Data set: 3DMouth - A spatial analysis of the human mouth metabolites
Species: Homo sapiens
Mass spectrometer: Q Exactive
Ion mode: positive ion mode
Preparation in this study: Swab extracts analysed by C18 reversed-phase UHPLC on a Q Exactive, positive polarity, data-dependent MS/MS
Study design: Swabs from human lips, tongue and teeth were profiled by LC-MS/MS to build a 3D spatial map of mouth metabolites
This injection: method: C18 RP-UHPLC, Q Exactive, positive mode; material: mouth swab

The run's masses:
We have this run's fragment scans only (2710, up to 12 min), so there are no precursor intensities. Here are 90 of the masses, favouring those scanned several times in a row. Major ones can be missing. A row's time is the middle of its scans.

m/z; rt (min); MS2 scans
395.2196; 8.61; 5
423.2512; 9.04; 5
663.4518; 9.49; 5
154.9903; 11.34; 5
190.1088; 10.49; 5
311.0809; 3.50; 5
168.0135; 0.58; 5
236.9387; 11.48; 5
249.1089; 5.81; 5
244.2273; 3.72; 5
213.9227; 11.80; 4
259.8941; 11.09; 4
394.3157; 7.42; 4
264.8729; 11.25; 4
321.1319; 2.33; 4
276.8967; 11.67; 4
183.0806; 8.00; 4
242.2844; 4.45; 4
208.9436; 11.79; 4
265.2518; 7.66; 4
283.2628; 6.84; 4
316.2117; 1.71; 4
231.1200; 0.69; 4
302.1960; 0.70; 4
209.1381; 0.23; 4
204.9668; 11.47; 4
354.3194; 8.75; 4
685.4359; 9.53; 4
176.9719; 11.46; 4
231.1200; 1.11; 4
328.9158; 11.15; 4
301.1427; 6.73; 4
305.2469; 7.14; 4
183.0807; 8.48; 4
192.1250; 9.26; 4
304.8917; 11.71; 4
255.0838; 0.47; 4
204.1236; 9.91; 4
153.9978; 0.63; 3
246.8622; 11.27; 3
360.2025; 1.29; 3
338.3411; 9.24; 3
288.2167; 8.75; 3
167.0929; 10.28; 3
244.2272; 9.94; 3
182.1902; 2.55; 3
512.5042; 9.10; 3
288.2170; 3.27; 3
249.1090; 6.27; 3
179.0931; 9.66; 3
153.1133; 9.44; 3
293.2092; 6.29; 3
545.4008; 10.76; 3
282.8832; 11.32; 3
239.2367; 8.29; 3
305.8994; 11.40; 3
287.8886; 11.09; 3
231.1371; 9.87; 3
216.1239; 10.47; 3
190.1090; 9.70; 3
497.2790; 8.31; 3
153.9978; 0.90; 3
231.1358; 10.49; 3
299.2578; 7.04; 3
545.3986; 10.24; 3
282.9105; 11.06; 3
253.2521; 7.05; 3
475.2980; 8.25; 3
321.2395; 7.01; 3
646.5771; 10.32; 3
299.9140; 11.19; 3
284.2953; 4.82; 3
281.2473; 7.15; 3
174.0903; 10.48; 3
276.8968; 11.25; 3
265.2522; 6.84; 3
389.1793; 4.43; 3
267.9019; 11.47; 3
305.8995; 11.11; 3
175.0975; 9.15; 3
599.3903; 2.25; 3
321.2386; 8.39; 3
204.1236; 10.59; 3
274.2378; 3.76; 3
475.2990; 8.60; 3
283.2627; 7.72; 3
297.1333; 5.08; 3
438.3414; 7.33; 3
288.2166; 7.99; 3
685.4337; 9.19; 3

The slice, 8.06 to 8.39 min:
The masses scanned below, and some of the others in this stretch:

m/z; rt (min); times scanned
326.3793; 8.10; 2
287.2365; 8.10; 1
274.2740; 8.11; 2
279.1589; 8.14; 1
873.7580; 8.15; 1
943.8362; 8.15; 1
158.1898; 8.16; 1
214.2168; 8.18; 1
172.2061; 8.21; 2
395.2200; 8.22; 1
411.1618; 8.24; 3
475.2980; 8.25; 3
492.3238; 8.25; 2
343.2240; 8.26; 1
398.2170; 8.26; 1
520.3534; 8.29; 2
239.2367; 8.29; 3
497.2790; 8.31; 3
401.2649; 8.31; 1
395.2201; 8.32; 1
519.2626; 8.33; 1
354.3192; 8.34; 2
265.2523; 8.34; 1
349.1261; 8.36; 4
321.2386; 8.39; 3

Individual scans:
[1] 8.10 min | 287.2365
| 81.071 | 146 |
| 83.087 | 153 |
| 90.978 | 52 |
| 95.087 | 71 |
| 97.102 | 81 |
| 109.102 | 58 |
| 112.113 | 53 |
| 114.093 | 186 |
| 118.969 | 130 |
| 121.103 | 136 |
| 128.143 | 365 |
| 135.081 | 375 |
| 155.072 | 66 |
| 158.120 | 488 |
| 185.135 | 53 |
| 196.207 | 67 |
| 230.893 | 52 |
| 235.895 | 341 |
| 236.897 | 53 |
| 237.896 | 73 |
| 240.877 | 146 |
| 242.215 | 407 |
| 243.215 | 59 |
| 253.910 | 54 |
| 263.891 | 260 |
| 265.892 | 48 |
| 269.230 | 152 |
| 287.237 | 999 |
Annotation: Composition C20H31O+; not identified further. This scan alone may not settle the call. Some main peaks are unassigned, so the spectrum may be mixed.

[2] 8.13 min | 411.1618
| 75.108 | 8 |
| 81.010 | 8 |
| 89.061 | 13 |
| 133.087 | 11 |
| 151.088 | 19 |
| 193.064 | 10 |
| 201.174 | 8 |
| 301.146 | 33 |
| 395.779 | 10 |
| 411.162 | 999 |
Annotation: Ion formula probably C18H28NaO9+. Another ion of the same compound would help confirm this.

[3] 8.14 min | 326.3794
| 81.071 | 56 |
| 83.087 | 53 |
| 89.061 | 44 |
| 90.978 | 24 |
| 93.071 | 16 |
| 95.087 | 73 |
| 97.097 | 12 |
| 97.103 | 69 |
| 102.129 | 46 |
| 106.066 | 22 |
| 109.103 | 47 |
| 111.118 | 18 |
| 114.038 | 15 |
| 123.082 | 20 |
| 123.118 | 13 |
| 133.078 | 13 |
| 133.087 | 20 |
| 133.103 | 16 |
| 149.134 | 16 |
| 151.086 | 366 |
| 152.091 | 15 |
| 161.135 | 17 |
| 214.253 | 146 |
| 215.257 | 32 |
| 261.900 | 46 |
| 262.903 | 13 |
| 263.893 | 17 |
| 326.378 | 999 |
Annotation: Ion formula probably C22H48N+. The call may need more than this one scan.

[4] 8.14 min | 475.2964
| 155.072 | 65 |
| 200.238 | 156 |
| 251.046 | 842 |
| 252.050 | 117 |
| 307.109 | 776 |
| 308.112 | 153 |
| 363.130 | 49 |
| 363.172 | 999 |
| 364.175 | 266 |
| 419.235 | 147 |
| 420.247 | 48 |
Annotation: Tentatively bis(2,4-ditert-butylphenyl) hydrogen phosphate, CC(C)(C)c1ccc(OP(=O)(O)Oc2ccc(C(C)(C)C)cc2C(C)(C)C)c(C(C)(C)C)c1 (C28H43O4P, [M+H]+). Likely class: Organic phosphoric acids and derivatives.
Chance of each structure for C28H43O4P [M+H]+: bis(2,4-ditert-butylphenyl) hydrogen phosphate, CC(C)(C)c1ccc(OP(=O)(O)Oc2ccc(C(C)(C)C)cc2C(C)(C)C)c(C(C)(C)C)c1 0.57; none of these 0.43
Fragment ions: 419.235 = C24H36O4P+; 363.172 = C20H28O4P+; 307.109 = C16H20O4P+; 251.046 = C12H12O4P+

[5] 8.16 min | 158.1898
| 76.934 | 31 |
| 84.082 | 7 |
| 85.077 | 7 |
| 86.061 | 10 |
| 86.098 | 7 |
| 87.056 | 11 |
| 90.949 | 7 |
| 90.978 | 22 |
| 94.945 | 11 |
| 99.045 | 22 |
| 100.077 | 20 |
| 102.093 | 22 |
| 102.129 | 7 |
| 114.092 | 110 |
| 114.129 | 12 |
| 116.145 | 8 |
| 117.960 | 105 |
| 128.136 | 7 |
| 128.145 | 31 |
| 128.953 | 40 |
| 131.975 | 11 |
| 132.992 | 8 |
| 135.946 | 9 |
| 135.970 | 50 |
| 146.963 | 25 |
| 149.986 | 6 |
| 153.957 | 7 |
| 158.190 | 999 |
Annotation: Reads as inorganic or metal-containing ion. This scan alone may not settle the call.

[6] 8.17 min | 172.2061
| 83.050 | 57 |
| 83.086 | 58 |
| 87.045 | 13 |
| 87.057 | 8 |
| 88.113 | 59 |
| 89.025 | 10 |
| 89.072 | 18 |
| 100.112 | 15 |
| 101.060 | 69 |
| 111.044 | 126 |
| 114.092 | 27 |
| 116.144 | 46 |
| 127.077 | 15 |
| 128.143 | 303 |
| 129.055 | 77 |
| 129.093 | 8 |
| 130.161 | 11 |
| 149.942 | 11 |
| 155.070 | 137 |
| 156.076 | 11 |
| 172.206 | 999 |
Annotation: Ion formula probably C11H26N+. The call may need more than this one scan.
Fragment ions: 172.206 = C11H26N+ (precursor); 128.143 = C8H18N+; 116.144 = C7H18N+; 100.112 = C6H14N+; 88.113 = C5H14N+; 83.086 = C6H11+

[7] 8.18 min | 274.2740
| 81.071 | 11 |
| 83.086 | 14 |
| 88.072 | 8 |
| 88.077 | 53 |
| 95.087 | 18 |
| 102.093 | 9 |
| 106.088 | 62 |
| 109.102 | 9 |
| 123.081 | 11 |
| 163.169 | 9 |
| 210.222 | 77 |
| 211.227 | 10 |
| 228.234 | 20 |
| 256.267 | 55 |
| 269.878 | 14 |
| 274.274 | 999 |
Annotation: Losses from the precursor: C2H6O to 228.234. Tentative formulas, best first: C16H36NO2+ 0.61. Top candidate: [M+H]+ of C16H35NO2. Under C16H36NO2+: assigned product ions: 256.267 C16H34NO+, 228.234 C14H30NO+, 210.222 C14H28N+, 109.102 C8H13+, 106.088 C4H12NO2+, 102.093 C5H12NO+, 95.087 C7H11+, 88.077 C4H10NO+, 83.086 C6H11+, 81.071 C6H9+.

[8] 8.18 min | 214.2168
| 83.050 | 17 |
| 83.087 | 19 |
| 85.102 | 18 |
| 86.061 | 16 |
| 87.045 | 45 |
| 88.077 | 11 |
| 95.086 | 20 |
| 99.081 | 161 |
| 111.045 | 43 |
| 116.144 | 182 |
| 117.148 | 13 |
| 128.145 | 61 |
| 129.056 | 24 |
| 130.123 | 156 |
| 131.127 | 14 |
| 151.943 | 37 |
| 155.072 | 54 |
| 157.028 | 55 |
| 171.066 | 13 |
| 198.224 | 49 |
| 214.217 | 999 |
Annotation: C13H28NO+; most likely C13H27NO as [M+H]+. No structure assigned. This scan alone may not settle the call.
Fragment ions: 214.217 = C13H28NO+ (precursor); 130.123 = C7H16NO+; 128.145 = C8H18N+; 116.144 = C7H18N+; 99.081 = C6H11O+; 95.086 = C7H11+; 88.077 = C4H10NO+; 86.061 = C4H8NO+; 85.102 = C6H13+; 83.087 = C6H11+; 83.050 = C5H7O+

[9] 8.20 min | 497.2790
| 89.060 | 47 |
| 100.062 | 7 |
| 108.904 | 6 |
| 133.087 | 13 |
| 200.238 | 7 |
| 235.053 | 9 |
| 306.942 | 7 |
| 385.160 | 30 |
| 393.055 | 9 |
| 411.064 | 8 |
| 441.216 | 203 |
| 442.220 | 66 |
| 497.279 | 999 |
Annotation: Elutes with scan 4, and the two masses fit one molecule, C28H43O4P, as [M+H]+ there and [M+Na]+ here. Tentatively bis(2,4-ditert-butylphenyl) hydrogen phosphate, CC(C)(C)c1ccc(OP(=O)(O)Oc2ccc(C(C)(C)C)cc2C(C)(C)C)c(C(C)(C)C)c1 (C28H43O4P, [M+Na]+). Likely class: Organic phosphoric acids and derivatives. Another ion of the same compound would help confirm this.
Fragment ions: 497.279 = C28H43NaO4P+ (precursor); 441.216 = C24H35NaO4P+; 385.160 = C20H27NaO4P+

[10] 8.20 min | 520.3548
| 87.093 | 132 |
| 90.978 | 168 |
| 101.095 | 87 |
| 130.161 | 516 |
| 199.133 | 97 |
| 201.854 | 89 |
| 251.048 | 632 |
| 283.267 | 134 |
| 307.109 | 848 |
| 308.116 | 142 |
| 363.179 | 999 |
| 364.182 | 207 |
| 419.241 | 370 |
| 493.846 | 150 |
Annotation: Ion formula probably C30H51NO4P+. This scan alone may not settle the call.
Fragment ions: 419.241 = C24H36O4P+; 307.109 = C16H20O4P+

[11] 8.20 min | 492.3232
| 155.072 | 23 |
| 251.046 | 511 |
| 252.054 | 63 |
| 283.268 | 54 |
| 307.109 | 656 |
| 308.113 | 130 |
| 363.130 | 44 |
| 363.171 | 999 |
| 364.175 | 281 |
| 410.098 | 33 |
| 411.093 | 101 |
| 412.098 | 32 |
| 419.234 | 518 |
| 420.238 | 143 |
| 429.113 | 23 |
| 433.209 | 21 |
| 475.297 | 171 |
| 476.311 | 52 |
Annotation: Appears at about the same time as scan 4, and the two masses fit one molecule, C28H43O4P, as [M+H]+ there and [M+NH4]+ here. Tentatively bis(2,4-ditert-butylphenyl) hydrogen phosphate, CC(C)(C)c1ccc(OP(=O)(O)Oc2ccc(C(C)(C)C)cc2C(C)(C)C)c(C(C)(C)C)c1 (C28H43O4P, [M+NH4]+). Likely class: Organic phosphoric acids and derivatives.
Chance of each structure for C28H43O4P [M+NH4]+: bis(2,4-ditert-butylphenyl) hydrogen phosphate, CC(C)(C)c1ccc(OP(=O)(O)Oc2ccc(C(C)(C)C)cc2C(C)(C)C)c(C(C)(C)C)c1 0.63; bis(2,6-ditert-butylphenyl) hydrogen phosphate, CC(C)(C)c1cccc(C(C)(C)C)c1OP(=O)(O)Oc1c(C(C)(C)C)cccc1C(C)(C)C 0.04; bis(3,5-ditert-butylphenyl) hydrogen phosphate, CC(C)(C)c1cc(OP(=O)(O)Oc2cc(C(C)(C)C)cc(C(C)(C)C)c2)cc(C(C)(C)C)c1 0.03; none of these 0.30
Fragment ions: 475.297 = C28H44O4P+; 419.234 = C24H36O4P+; 363.171 = C20H28O4P+; 307.109 = C16H20O4P+; 251.046 = C12H12O4P+

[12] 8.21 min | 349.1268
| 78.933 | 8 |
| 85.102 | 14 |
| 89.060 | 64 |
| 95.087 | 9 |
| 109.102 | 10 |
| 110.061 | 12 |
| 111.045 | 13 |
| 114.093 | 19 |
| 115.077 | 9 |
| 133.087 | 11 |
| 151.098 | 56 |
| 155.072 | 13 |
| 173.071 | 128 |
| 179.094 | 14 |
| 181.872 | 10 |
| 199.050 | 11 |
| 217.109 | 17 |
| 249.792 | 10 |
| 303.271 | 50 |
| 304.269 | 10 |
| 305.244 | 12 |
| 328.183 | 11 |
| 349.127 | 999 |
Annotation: By mass alone: 109.102 C8H13+, 95.087 C7H11+, 89.060 C4H9O2+, 85.102 C6H13+. Possible markers: 89.060 (polyethylene glycol unit).

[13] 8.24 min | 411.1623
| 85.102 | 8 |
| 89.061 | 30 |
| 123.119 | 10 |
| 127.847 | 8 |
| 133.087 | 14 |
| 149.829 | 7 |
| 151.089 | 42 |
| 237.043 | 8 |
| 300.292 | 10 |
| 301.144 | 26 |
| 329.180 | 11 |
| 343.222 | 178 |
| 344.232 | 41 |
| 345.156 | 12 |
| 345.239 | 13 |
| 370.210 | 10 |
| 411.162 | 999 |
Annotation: Composition C18H28NaO9+; not identified further. Another ion of the same compound would help confirm this.

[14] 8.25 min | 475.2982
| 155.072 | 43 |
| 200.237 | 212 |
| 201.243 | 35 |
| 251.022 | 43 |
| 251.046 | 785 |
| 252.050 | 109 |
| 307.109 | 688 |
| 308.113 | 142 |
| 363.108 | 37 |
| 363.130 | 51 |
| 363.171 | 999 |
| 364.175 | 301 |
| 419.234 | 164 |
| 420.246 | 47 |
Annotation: C28H44O4P+; most likely C28H43O4P as [M+H]+. No structure assigned. Likely class: Organic phosphoric acids and derivatives.
Fragment ions: 419.234 = C24H36O4P+; 363.171 = C20H28O4P+; 307.109 = C16H20O4P+; 251.046 = C12H12O4P+

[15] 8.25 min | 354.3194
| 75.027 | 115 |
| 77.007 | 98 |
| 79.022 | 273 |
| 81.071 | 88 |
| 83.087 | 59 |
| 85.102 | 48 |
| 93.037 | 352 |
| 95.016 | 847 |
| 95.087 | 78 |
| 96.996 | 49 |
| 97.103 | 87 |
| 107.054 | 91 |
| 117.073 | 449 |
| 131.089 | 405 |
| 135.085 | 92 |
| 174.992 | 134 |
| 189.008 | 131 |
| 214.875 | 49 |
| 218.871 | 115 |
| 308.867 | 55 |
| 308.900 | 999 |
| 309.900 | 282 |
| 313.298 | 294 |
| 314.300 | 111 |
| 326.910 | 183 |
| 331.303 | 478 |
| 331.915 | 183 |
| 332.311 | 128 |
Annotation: By mass alone: 97.103 C7H13+, 95.087 C7H11+, 83.087 C6H11+, 81.071 C6H9+.

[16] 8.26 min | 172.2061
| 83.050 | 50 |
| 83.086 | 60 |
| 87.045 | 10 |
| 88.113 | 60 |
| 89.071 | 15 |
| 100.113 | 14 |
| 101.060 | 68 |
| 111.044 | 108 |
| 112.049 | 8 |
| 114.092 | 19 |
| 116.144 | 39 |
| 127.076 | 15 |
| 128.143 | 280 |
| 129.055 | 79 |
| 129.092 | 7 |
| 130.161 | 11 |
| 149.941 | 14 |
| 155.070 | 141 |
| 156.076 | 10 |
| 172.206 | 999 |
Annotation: Ion formula probably C11H26N+. The call may need more than this one scan.

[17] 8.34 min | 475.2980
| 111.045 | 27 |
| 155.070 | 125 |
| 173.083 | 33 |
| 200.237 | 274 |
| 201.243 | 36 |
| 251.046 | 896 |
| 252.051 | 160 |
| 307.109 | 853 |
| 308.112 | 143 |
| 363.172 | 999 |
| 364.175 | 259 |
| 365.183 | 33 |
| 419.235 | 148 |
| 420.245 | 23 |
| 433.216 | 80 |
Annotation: Tentatively bis(2,4-ditert-butylphenyl) hydrogen phosphate, CC(C)(C)c1ccc(OP(=O)(O)Oc2ccc(C(C)(C)C)cc2C(C)(C)C)c(C(C)(C)C)c1 (C28H43O4P, [M+H]+). Likely class: Organic phosphoric acids and derivatives.
Chance of each structure for C28H43O4P [M+H]+: bis(2,4-ditert-butylphenyl) hydrogen phosphate, CC(C)(C)c1ccc(OP(=O)(O)Oc2ccc(C(C)(C)C)cc2C(C)(C)C)c(C(C)(C)C)c1 0.56; none of these 0.44
Fragment ions: 419.235 = C24H36O4P+; 363.172 = C20H28O4P+; 307.109 = C16H20O4P+; 251.046 = C12H12O4P+

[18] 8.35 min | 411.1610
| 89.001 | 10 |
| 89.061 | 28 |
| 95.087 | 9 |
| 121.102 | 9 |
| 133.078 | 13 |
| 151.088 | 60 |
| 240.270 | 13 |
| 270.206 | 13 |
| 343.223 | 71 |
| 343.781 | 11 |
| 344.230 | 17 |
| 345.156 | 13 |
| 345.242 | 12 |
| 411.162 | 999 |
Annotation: Ion formula probably C18H28NaO9+. Another ion of the same compound would help confirm this.

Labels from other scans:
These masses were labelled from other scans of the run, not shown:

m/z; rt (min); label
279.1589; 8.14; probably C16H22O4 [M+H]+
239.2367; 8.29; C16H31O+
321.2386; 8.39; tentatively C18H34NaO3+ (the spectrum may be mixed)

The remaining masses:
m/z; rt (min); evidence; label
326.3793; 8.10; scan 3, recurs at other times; tentatively C22H48N+ (perhaps background, or a peak's tail)
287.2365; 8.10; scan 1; probably C20H31O+ (the spectrum may be mixed)
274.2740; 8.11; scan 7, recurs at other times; unassigned (perhaps background, or a peak's tail)
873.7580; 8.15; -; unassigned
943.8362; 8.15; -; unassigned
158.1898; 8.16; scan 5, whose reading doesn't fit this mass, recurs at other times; unassigned (perhaps background, or a peak's tail)
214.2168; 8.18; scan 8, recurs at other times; probably C13H27NO [M+H]+ (perhaps background, or a peak's tail)
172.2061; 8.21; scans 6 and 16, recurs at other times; tentatively C11H26N+ (perhaps background, or a peak's tail)
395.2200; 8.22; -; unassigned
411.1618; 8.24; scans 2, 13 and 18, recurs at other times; tentatively C18H28NaO9+ (perhaps background, or a peak's tail)
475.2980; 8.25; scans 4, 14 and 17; tentatively bis(2,4-ditert-butylphenyl) hydrogen phosphate, C28H43O4P [M+H]+, usually a lab contaminant
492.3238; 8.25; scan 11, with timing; probably [M+NH4]+ of the molecule that gives 475.2980 (C28H43O4P), usually a lab contaminant
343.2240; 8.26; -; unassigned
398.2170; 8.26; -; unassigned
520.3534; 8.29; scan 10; tentatively C30H51NO4P+
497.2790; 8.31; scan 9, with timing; probably [M+Na]+ of the molecule that gives 475.2980 (C28H43O4P), usually a lab contaminant
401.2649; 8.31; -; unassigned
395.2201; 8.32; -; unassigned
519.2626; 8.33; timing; probably [M+2Na-H]+ of the molecule that gives 475.2980 (C28H43O4P), usually a lab contaminant
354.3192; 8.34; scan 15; unassigned
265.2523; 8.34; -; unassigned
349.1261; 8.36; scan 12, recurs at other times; unassigned (perhaps background, or a peak's tail)

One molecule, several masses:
- At 8.25 min, 4 masses probably come from one molecule, tentatively bis(2,4-ditert-butylphenyl) hydrogen phosphate (C28H43O4P), usually a lab contaminant: 475.2980 [M+H]+, 497.2790 [M+Na]+, 492.3238 [M+NH4]+ and 519.2626 [M+2Na-H]+.